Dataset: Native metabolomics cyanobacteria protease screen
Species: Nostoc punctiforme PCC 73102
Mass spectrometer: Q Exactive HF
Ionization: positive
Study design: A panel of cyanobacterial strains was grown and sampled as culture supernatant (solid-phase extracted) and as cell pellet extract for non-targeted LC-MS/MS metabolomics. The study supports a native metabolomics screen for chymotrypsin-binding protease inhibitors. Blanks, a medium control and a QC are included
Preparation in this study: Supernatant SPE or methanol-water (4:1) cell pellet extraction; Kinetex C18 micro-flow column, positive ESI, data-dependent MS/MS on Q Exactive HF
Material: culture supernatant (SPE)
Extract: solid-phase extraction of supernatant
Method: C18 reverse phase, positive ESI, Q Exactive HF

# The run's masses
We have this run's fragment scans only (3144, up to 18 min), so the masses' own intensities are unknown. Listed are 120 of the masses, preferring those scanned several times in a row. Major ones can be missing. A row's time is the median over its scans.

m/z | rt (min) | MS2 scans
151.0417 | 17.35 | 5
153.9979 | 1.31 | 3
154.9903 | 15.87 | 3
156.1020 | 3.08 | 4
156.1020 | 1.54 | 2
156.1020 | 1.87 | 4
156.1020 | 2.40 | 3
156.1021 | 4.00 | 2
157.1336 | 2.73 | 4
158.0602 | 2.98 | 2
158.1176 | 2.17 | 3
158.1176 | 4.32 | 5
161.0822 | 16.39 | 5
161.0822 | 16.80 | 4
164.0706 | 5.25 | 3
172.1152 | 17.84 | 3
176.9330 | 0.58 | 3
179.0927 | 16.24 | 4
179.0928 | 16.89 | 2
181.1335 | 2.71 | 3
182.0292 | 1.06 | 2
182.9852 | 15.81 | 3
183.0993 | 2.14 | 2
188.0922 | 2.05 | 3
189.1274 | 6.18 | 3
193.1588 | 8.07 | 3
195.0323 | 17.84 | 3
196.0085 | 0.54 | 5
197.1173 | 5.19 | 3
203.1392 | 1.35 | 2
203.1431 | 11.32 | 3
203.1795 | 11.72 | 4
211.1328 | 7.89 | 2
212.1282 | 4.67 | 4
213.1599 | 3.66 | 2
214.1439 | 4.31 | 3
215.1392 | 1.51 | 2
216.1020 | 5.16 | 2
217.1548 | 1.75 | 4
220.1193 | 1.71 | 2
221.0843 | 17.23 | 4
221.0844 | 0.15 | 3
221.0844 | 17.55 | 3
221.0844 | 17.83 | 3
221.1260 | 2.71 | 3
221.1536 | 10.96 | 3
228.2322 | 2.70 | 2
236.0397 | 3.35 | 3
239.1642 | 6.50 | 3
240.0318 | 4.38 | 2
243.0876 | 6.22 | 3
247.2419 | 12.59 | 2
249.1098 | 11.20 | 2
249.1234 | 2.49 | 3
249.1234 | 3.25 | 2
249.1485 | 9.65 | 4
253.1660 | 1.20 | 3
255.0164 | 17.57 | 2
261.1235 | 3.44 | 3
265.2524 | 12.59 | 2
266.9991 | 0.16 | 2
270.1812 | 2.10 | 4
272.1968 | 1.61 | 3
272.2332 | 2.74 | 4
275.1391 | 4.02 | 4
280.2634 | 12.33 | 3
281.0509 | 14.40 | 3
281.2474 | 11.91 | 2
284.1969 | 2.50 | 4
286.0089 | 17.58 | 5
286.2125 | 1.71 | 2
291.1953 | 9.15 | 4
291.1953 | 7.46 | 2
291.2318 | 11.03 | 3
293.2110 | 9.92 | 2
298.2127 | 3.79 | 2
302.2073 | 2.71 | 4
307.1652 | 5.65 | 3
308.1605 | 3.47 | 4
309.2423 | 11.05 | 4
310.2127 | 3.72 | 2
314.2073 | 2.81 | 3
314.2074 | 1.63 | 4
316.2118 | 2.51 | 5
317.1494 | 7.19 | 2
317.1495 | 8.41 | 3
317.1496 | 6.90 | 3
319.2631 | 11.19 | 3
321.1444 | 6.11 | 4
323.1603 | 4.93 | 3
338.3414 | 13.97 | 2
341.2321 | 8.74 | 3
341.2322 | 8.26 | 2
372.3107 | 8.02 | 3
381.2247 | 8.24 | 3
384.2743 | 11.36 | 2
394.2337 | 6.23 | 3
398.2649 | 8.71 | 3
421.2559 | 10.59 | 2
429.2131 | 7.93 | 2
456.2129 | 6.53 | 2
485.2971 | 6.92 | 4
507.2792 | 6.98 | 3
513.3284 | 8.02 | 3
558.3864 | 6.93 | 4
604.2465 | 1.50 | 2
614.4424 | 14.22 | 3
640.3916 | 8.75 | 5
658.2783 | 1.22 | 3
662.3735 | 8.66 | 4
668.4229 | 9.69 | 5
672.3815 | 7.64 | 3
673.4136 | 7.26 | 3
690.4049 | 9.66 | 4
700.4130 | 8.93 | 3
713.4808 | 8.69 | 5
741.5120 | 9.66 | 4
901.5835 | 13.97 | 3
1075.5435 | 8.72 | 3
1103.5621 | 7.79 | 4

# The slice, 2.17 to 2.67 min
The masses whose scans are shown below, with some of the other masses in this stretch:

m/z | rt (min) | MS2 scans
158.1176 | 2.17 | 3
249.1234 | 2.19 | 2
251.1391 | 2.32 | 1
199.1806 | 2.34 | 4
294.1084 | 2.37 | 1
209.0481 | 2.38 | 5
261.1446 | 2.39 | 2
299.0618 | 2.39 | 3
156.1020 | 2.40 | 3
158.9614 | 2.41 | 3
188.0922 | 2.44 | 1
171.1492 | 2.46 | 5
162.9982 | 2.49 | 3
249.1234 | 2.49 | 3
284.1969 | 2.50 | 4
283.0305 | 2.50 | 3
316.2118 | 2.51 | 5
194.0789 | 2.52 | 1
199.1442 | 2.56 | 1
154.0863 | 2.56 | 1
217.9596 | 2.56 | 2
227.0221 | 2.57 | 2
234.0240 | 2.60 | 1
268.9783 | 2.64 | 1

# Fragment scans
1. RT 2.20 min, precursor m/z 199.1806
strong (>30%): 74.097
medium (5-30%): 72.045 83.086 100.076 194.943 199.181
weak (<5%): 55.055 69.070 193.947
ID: Ion C11H23N2O+, likely [M+H]+ of C11H22N2O; structure open.
Assigned peaks: 199.181: C11H23N2O+ (precursor) | 100.076: C5H10NO+ | 83.086: C6H11+ | 74.097: C4H12N+ | 72.045: C3H6NO+
Ranked candidates for C11H22N2O [M+H]+: 3-cyclohexyl-1,1-diethylurea, CCN(CC)C(=O)NC1CCCCC1 (0.20) | not listed (0.80)

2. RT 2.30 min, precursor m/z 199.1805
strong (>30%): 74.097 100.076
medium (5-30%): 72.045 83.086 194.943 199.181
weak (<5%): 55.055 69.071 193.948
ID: Ion C11H23N2O+, likely [M+H]+ of C11H22N2O; structure open.
Assigned peaks: 199.181: C11H23N2O+ (precursor) | 100.076: C5H10NO+ | 83.086: C6H11+ | 74.097: C4H12N+ | 72.045: C3H6NO+ | 69.071: C5H9+
Ranked candidates for C11H22N2O [M+H]+: 3-cyclohexyl-1,1-diethylurea, CCN(CC)C(=O)NC1CCCCC1 (0.20) | not listed (0.80)

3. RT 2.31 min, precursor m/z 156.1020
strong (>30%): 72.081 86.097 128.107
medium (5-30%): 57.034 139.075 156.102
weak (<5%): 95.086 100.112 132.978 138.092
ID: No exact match. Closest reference: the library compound, CCCC(NC(=O)CC)C(=O)O ([M+H]+ 174.1125), shifted by -18.0106 (-H2O). Ion formula C8H14NO2+. The scaffold is a hypothesis.
Assigned peaks: 156.102: C8H14NO2+ (precursor) | 138.092: C8H12NO+ | 128.107: C7H14NO+ | 95.086: C7H11+ | 86.097: C5H12N+ | 72.081: C4H10N+ | 57.034: C3H5O+

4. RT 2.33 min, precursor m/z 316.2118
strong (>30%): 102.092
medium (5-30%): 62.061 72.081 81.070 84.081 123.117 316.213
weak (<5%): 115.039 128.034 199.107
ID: Ion C16H30NO5+, likely [M+H]+ of C16H29NO5; structure open.
Assigned peaks: 316.213: C16H30NO5+ (precursor) | 128.034: C5H6NO3+ | 123.117: C9H15+ | 115.039: C5H7O3+ | 102.092: C5H12NO+ | 84.081: C5H10N+ | 81.070: C6H9+ | 72.081: C4H10N+ | 62.061: C2H8NO+
Ranked candidates for C16H29NO5 [M+H]+: COC(=O)CCC(=O)OCCN1C(C)(C)CC(O)CC1(C)C (0.10) | CC1(C)CC(OC(=O)CCCC(=O)O)CC(C)(C)N1CCO (in silico) (0.04) | COC(=O)CCC(=O)OC1CC(C)(C)N(CCO)C(C)(C)C1 (in silico) (0.04) | not listed (0.82)

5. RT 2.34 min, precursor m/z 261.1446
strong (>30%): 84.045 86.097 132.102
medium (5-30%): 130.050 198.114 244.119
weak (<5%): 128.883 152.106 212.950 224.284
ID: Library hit: gamma-Glutamylleucine; C11H20N2O5; [M+H]+; CC(C)CC(NC(=O)CCC(N)C(=O)O)C(=O)O. Isomers are not excluded.
Assigned peaks: 244.119: C11H18NO5+ | 132.102: C6H14NO2+ | 130.050: C5H8NO3+ | 86.097: C5H12N+ | 84.045: C4H6NO+

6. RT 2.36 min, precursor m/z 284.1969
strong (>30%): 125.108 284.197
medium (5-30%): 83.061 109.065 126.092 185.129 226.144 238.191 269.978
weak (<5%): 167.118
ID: Ion C14H26N3O3+, likely [M+H]+ of C14H25N3O3; structure open.
Assigned peaks: 284.197: C14H26N3O3+ (precursor) | 238.191: C13H24N3O+ | 226.144: C12H20NO3+ | 185.129: C9H17N2O2+ | 167.118: C9H15N2O+ | 126.092: C7H12NO+ | 125.108: C7H13N2+ | 109.065: C7H9O+ | 83.061: C4H7N2+

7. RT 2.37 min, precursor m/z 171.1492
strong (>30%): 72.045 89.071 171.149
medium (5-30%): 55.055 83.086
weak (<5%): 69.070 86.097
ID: Ion C9H19N2O+, likely [M+H]+ of C9H18N2O; structure open.
Assigned peaks: 171.149: C9H19N2O+ (precursor) | 89.071: C3H9N2O+ | 83.086: C6H11+ | 72.045: C3H6NO+ | 55.055: C4H7+
Ranked candidates for C9H18N2O [M+H]+: 3-Cyclohexyl-1,1-dimethylurea, CN(C)C(=O)NC1CCCCC1 (0.28) | not listed (0.72)

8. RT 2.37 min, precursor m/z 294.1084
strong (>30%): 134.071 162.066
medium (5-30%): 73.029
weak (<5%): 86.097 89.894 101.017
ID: Ion C13H16N3O5+, likely [M+H]+ of C13H15N3O5; structure open.
Assigned peaks: 162.066: C8H8N3O+ | 134.071: C7H8N3+ | 73.029: C3H5O2+

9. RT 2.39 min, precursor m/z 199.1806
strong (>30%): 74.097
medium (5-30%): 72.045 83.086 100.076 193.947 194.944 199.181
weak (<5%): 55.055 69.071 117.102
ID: Ion C11H23N2O+, likely [M+H]+ of C11H22N2O; structure open.
Assigned peaks: 199.181: C11H23N2O+ (precursor) | 100.076: C5H10NO+ | 83.086: C6H11+ | 74.097: C4H12N+ | 72.045: C3H6NO+ | 69.071: C5H9+
Ranked candidates for C11H22N2O [M+H]+: 3-cyclohexyl-1,1-diethylurea, CCN(CC)C(=O)NC1CCCCC1 (0.20) | not listed (0.80)

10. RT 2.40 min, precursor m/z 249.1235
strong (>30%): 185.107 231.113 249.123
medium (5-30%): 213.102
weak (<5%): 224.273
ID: Ion C13H17N2O3+, likely [M+H]+ of C13H16N2O3; structure open.
Assigned peaks: 249.123: C13H17N2O3+ (precursor) | 231.113: C13H15N2O2+ | 213.102: C13H13N2O+ | 185.107: C12H13N2+

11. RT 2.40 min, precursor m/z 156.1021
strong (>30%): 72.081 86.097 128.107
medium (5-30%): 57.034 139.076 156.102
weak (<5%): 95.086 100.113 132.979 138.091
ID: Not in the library, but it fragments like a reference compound (CCCC(NC(=O)CC)C(=O)O) offset by -18.0106 = -H2O. Ion formula C8H14NO2+. The scaffold is a hypothesis.
Assigned peaks: 156.102: C8H14NO2+ (precursor) | 138.091: C8H12NO+ | 128.107: C7H14NO+ | 95.086: C7H11+ | 86.097: C5H12N+ | 72.081: C4H10N+ | 57.034: C3H5O+

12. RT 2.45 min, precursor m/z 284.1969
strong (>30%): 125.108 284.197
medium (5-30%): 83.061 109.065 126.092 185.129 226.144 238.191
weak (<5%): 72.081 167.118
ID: Ion C14H26N3O3+, likely [M+H]+ of C14H25N3O3; structure open.
Assigned peaks: 284.197: C14H26N3O3+ (precursor) | 238.191: C13H24N3O+ | 226.144: C12H20NO3+ | 185.129: C9H17N2O2+ | 167.118: C9H15N2O+ | 126.092: C7H12NO+ | 125.108: C7H13N2+ | 109.065: C7H9O+ | 83.061: C4H7N2+ | 72.081: C4H10N+

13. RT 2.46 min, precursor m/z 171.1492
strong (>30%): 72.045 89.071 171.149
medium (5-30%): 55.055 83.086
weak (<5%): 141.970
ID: Ion C9H19N2O+, likely [M+H]+ of C9H18N2O; structure open.
Assigned peaks: 171.149: C9H19N2O+ (precursor) | 89.071: C3H9N2O+ | 83.086: C6H11+ | 72.045: C3H6NO+ | 55.055: C4H7+
Ranked candidates for C9H18N2O [M+H]+: 3-Cyclohexyl-1,1-dimethylurea, CN(C)C(=O)NC1CCCCC1 (0.28) | not listed (0.72)

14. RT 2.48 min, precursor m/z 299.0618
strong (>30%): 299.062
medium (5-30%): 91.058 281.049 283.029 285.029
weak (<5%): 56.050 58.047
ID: Likely metal adduct ion.

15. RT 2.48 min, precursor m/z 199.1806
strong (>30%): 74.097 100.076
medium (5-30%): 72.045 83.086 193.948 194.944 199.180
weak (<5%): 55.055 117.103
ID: Ion C11H23N2O+, likely [M+H]+ of C11H22N2O; structure open.
Assigned peaks: 199.180: C11H23N2O+ (precursor) | 100.076: C5H10NO+ | 83.086: C6H11+ | 74.097: C4H12N+ | 72.045: C3H6NO+
Ranked candidates for C11H22N2O [M+H]+: 3-cyclohexyl-1,1-diethylurea, CCN(CC)C(=O)NC1CCCCC1 (0.20) | not listed (0.80)

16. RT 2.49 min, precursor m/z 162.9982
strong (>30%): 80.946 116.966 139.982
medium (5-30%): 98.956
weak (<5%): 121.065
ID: Likely inorganic or metal-containing ion.

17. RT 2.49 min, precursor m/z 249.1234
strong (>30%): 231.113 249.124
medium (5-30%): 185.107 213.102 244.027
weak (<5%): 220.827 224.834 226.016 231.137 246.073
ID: Ion C13H17N2O3+, likely [M+H]+ of C13H16N2O3; structure open.
Assigned peaks: 249.124: C13H17N2O3+ (precursor) | 231.113: C13H15N2O2+ | 213.102: C13H13N2O+ | 185.107: C12H13N2+

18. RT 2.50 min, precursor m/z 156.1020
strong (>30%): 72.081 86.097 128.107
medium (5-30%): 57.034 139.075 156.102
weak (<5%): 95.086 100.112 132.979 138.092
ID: The ion is C8H14NO2+.
Assigned peaks: 156.102: C8H14NO2+ (precursor) | 139.075: C8H11O2+ | 138.092: C8H12NO+ | 128.107: C7H14NO+ | 86.097: C5H12N+ | 72.081: C4H10N+ | 57.034: C3H5O+

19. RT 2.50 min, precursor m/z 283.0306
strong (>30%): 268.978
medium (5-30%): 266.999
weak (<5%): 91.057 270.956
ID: Likely inorganic or metal-containing ion.

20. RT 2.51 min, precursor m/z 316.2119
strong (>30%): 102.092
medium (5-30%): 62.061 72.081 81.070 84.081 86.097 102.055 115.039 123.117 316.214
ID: Ion C16H30NO5+, likely [M+H]+ of C16H29NO5; structure open. Class: Fatty Acyls.
Assigned peaks: 316.214: C16H30NO5+ (precursor) | 123.117: C9H15+ | 115.039: C5H7O3+ | 102.092: C5H12NO+ | 102.055: C4H8NO2+ | 86.097: C5H12N+ | 84.081: C5H10N+ | 81.070: C6H9+ | 72.081: C4H10N+ | 62.061: C2H8NO+
Ranked candidates for C16H29NO5 [M+H]+: COC(=O)CCC(=O)OCCN1C(C)(C)CC(O)CC1(C)C (0.10) | CC1(C)CC(OC(=O)CCCC(=O)O)CC(C)(C)N1CCO (in silico) (0.04) | COC(=O)CCC(=O)OC1CC(C)(C)N(CCO)C(C)(C)C1 (in silico) (0.04) | not listed (0.82)

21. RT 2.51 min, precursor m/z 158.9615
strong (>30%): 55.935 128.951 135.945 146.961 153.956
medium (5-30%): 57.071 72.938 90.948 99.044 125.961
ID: Likely salt cluster ion.

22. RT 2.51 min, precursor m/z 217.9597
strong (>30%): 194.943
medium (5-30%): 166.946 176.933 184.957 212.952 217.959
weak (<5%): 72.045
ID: Likely inorganic or metal-containing ion.

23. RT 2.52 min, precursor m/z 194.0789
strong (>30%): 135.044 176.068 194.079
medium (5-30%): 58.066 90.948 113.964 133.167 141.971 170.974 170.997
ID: Ion C8H13NNaO3+, likely [M+Na]+ of C8H13NO3; structure open.
Assigned peaks: 194.079: C8H13NNaO3+ (precursor) | 176.068: C8H11NNaO2+ | 135.044: C8H7O2+ | 58.066: C3H8N+

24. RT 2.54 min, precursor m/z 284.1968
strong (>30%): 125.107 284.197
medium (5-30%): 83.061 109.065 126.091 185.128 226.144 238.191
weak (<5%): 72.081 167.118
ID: The ion is C14H26N3O3+.
Assigned peaks: 284.197: C14H26N3O3+ (precursor) | 238.191: C13H24N3O+ | 226.144: C12H20NO3+ | 185.128: C9H17N2O2+ | 167.118: C9H15N2O+ | 126.091: C7H12NO+ | 125.107: C7H13N2+ | 109.065: C7H9O+ | 83.061: C4H7N2+ | 72.081: C4H10N+

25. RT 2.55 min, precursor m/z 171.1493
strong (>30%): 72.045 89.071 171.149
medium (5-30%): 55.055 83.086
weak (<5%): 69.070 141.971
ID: Ion C9H19N2O+, likely [M+H]+ of C9H18N2O; structure open.
Assigned peaks: 171.149: C9H19N2O+ (precursor) | 89.071: C3H9N2O+ | 83.086: C6H11+ | 72.045: C3H6NO+ | 55.055: C4H7+
Ranked candidates for C9H18N2O [M+H]+: 3-Cyclohexyl-1,1-dimethylurea, CN(C)C(=O)NC1CCCCC1 (0.28) | not listed (0.72)

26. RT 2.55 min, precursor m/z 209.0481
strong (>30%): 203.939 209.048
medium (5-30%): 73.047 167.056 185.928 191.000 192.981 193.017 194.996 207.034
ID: Likely inorganic or metal-containing ion. This scan alone may not settle the call.

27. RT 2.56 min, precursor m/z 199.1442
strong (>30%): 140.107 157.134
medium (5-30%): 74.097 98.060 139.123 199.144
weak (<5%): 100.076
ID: The ion is C10H19N2O2+.
Assigned peaks: 199.144: C10H19N2O2+ (precursor) | 157.134: C8H17N2O+ | 140.107: C8H14NO+ | 139.123: C8H15N2+ | 100.076: C5H10NO+ | 98.060: C5H8NO+ | 74.097: C4H12N+

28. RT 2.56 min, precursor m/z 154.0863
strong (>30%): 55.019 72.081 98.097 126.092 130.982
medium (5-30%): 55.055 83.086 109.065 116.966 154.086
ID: Tentative composition C8H12NO2+.
Assigned peaks: 154.086: C8H12NO2+ (precursor) | 126.092: C7H12NO+ | 109.065: C7H9O+ | 98.097: C6H12N+ | 83.086: C6H11+ | 72.081: C4H10N+ | 55.055: C4H7+ | 55.019: C3H3O+

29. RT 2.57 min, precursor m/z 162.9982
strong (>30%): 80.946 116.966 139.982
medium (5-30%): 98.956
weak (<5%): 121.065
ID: Likely inorganic or metal-containing ion.

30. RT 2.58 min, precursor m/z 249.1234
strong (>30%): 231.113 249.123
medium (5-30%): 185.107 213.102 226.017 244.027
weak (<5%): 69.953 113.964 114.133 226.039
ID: Ion C13H17N2O3+, likely [M+H]+ of C13H16N2O3; structure open.
Assigned peaks: 249.123: C13H17N2O3+ (precursor) | 231.113: C13H15N2O2+ | 213.102: C13H13N2O+ | 185.107: C12H13N2+
Ranked candidates for C13H16N2O3 [M+H]+: 3-butyl-2-oxo-3,4-dihydro-1H-quinoxaline-5-carboxylic acid, CCCCC1Nc2c(cccc2C(=O)O)NC1=O (0.12) | CC(C)CC1Nc2cccc(C(=O)O)c2NC1=O (0.04) | not listed (0.84)

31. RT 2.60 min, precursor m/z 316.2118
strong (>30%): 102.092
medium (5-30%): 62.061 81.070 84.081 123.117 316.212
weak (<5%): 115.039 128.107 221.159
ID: Ion C16H30NO5+, likely [M+H]+ of C16H29NO5; structure open.
Assigned peaks: 316.212: C16H30NO5+ (precursor) | 128.107: C7H14NO+ | 123.117: C9H15+ | 115.039: C5H7O3+ | 102.092: C5H12NO+ | 84.081: C5H10N+ | 81.070: C6H9+ | 62.061: C2H8NO+
Ranked candidates for C16H29NO5 [M+H]+: COC(=O)CCC(=O)OCCN1C(C)(C)CC(O)CC1(C)C (0.11) | CC1(C)CC(OC(=O)CCCC(=O)O)CC(C)(C)N1CCO (in silico) (0.03) | COC(=O)CCC(=O)OC1CC(C)(C)N(CCO)C(C)(C)C1 (in silico) (0.03) | not listed (0.83)

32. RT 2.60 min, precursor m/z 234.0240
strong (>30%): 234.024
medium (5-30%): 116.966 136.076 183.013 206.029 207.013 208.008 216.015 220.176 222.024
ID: Neutral losses: H2O to 216.015, HCN to 207.013, CO to 206.029. No formula scored well. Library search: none.

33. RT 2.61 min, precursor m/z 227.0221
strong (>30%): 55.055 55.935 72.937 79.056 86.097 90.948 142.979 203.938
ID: Likely inorganic or metal-containing ion.

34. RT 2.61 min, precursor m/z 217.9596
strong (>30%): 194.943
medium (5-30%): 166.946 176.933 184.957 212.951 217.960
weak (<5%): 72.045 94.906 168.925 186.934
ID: Likely inorganic or metal-containing ion.

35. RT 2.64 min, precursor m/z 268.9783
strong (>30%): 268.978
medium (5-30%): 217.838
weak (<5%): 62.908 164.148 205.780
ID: Likely inorganic or metal-containing ion.

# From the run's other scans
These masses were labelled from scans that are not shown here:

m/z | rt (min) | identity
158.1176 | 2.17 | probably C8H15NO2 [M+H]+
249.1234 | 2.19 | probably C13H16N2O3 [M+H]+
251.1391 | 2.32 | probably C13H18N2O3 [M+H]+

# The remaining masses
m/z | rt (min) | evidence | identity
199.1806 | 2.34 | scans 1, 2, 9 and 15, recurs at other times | probably C11H22N2O [M+H]+ (perhaps background, or a peak's tail)
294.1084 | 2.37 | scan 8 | probably C13H15N3O5 [M+H]+
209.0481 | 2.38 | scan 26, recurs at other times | probably an inorganic or metal-containing ion (perhaps background, or a peak's tail)
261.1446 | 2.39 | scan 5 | putatively gamma-Glutamylleucine or an isomer, C11H20N2O5 [M+H]+
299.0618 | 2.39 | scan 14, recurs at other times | probably a metal adduct ion (perhaps background, or a peak's tail)
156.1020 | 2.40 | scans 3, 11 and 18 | C8H14NO2+
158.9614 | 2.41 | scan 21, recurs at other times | probably a salt cluster ion (perhaps background, or a peak's tail)
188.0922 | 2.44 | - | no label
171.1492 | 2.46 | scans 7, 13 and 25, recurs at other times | probably C9H18N2O [M+H]+ (perhaps background, or a peak's tail)
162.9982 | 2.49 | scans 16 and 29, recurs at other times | probably an inorganic or metal-containing ion (perhaps background, or a peak's tail)
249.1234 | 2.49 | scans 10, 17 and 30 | probably C13H16N2O3 [M+H]+
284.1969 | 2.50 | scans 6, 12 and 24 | probably C14H25N3O3 [M+H]+
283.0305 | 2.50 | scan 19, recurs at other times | probably an inorganic or metal-containing ion (perhaps background, or a peak's tail)
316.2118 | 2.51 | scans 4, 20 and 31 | probably C16H29NO5 [M+H]+
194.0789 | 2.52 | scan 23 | probably C8H13NO3 [M+Na]+
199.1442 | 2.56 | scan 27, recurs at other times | C10H19N2O2+ (perhaps background, or a peak's tail)
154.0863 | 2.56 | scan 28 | tentatively C8H12NO2+
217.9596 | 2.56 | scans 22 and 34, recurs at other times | probably an inorganic or metal-containing ion (perhaps background, or a peak's tail)
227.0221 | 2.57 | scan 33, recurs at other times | probably an inorganic or metal-containing ion (perhaps background, or a peak's tail)
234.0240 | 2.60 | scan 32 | no label
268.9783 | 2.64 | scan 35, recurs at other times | probably an inorganic or metal-containing ion (perhaps background, or a peak's tail)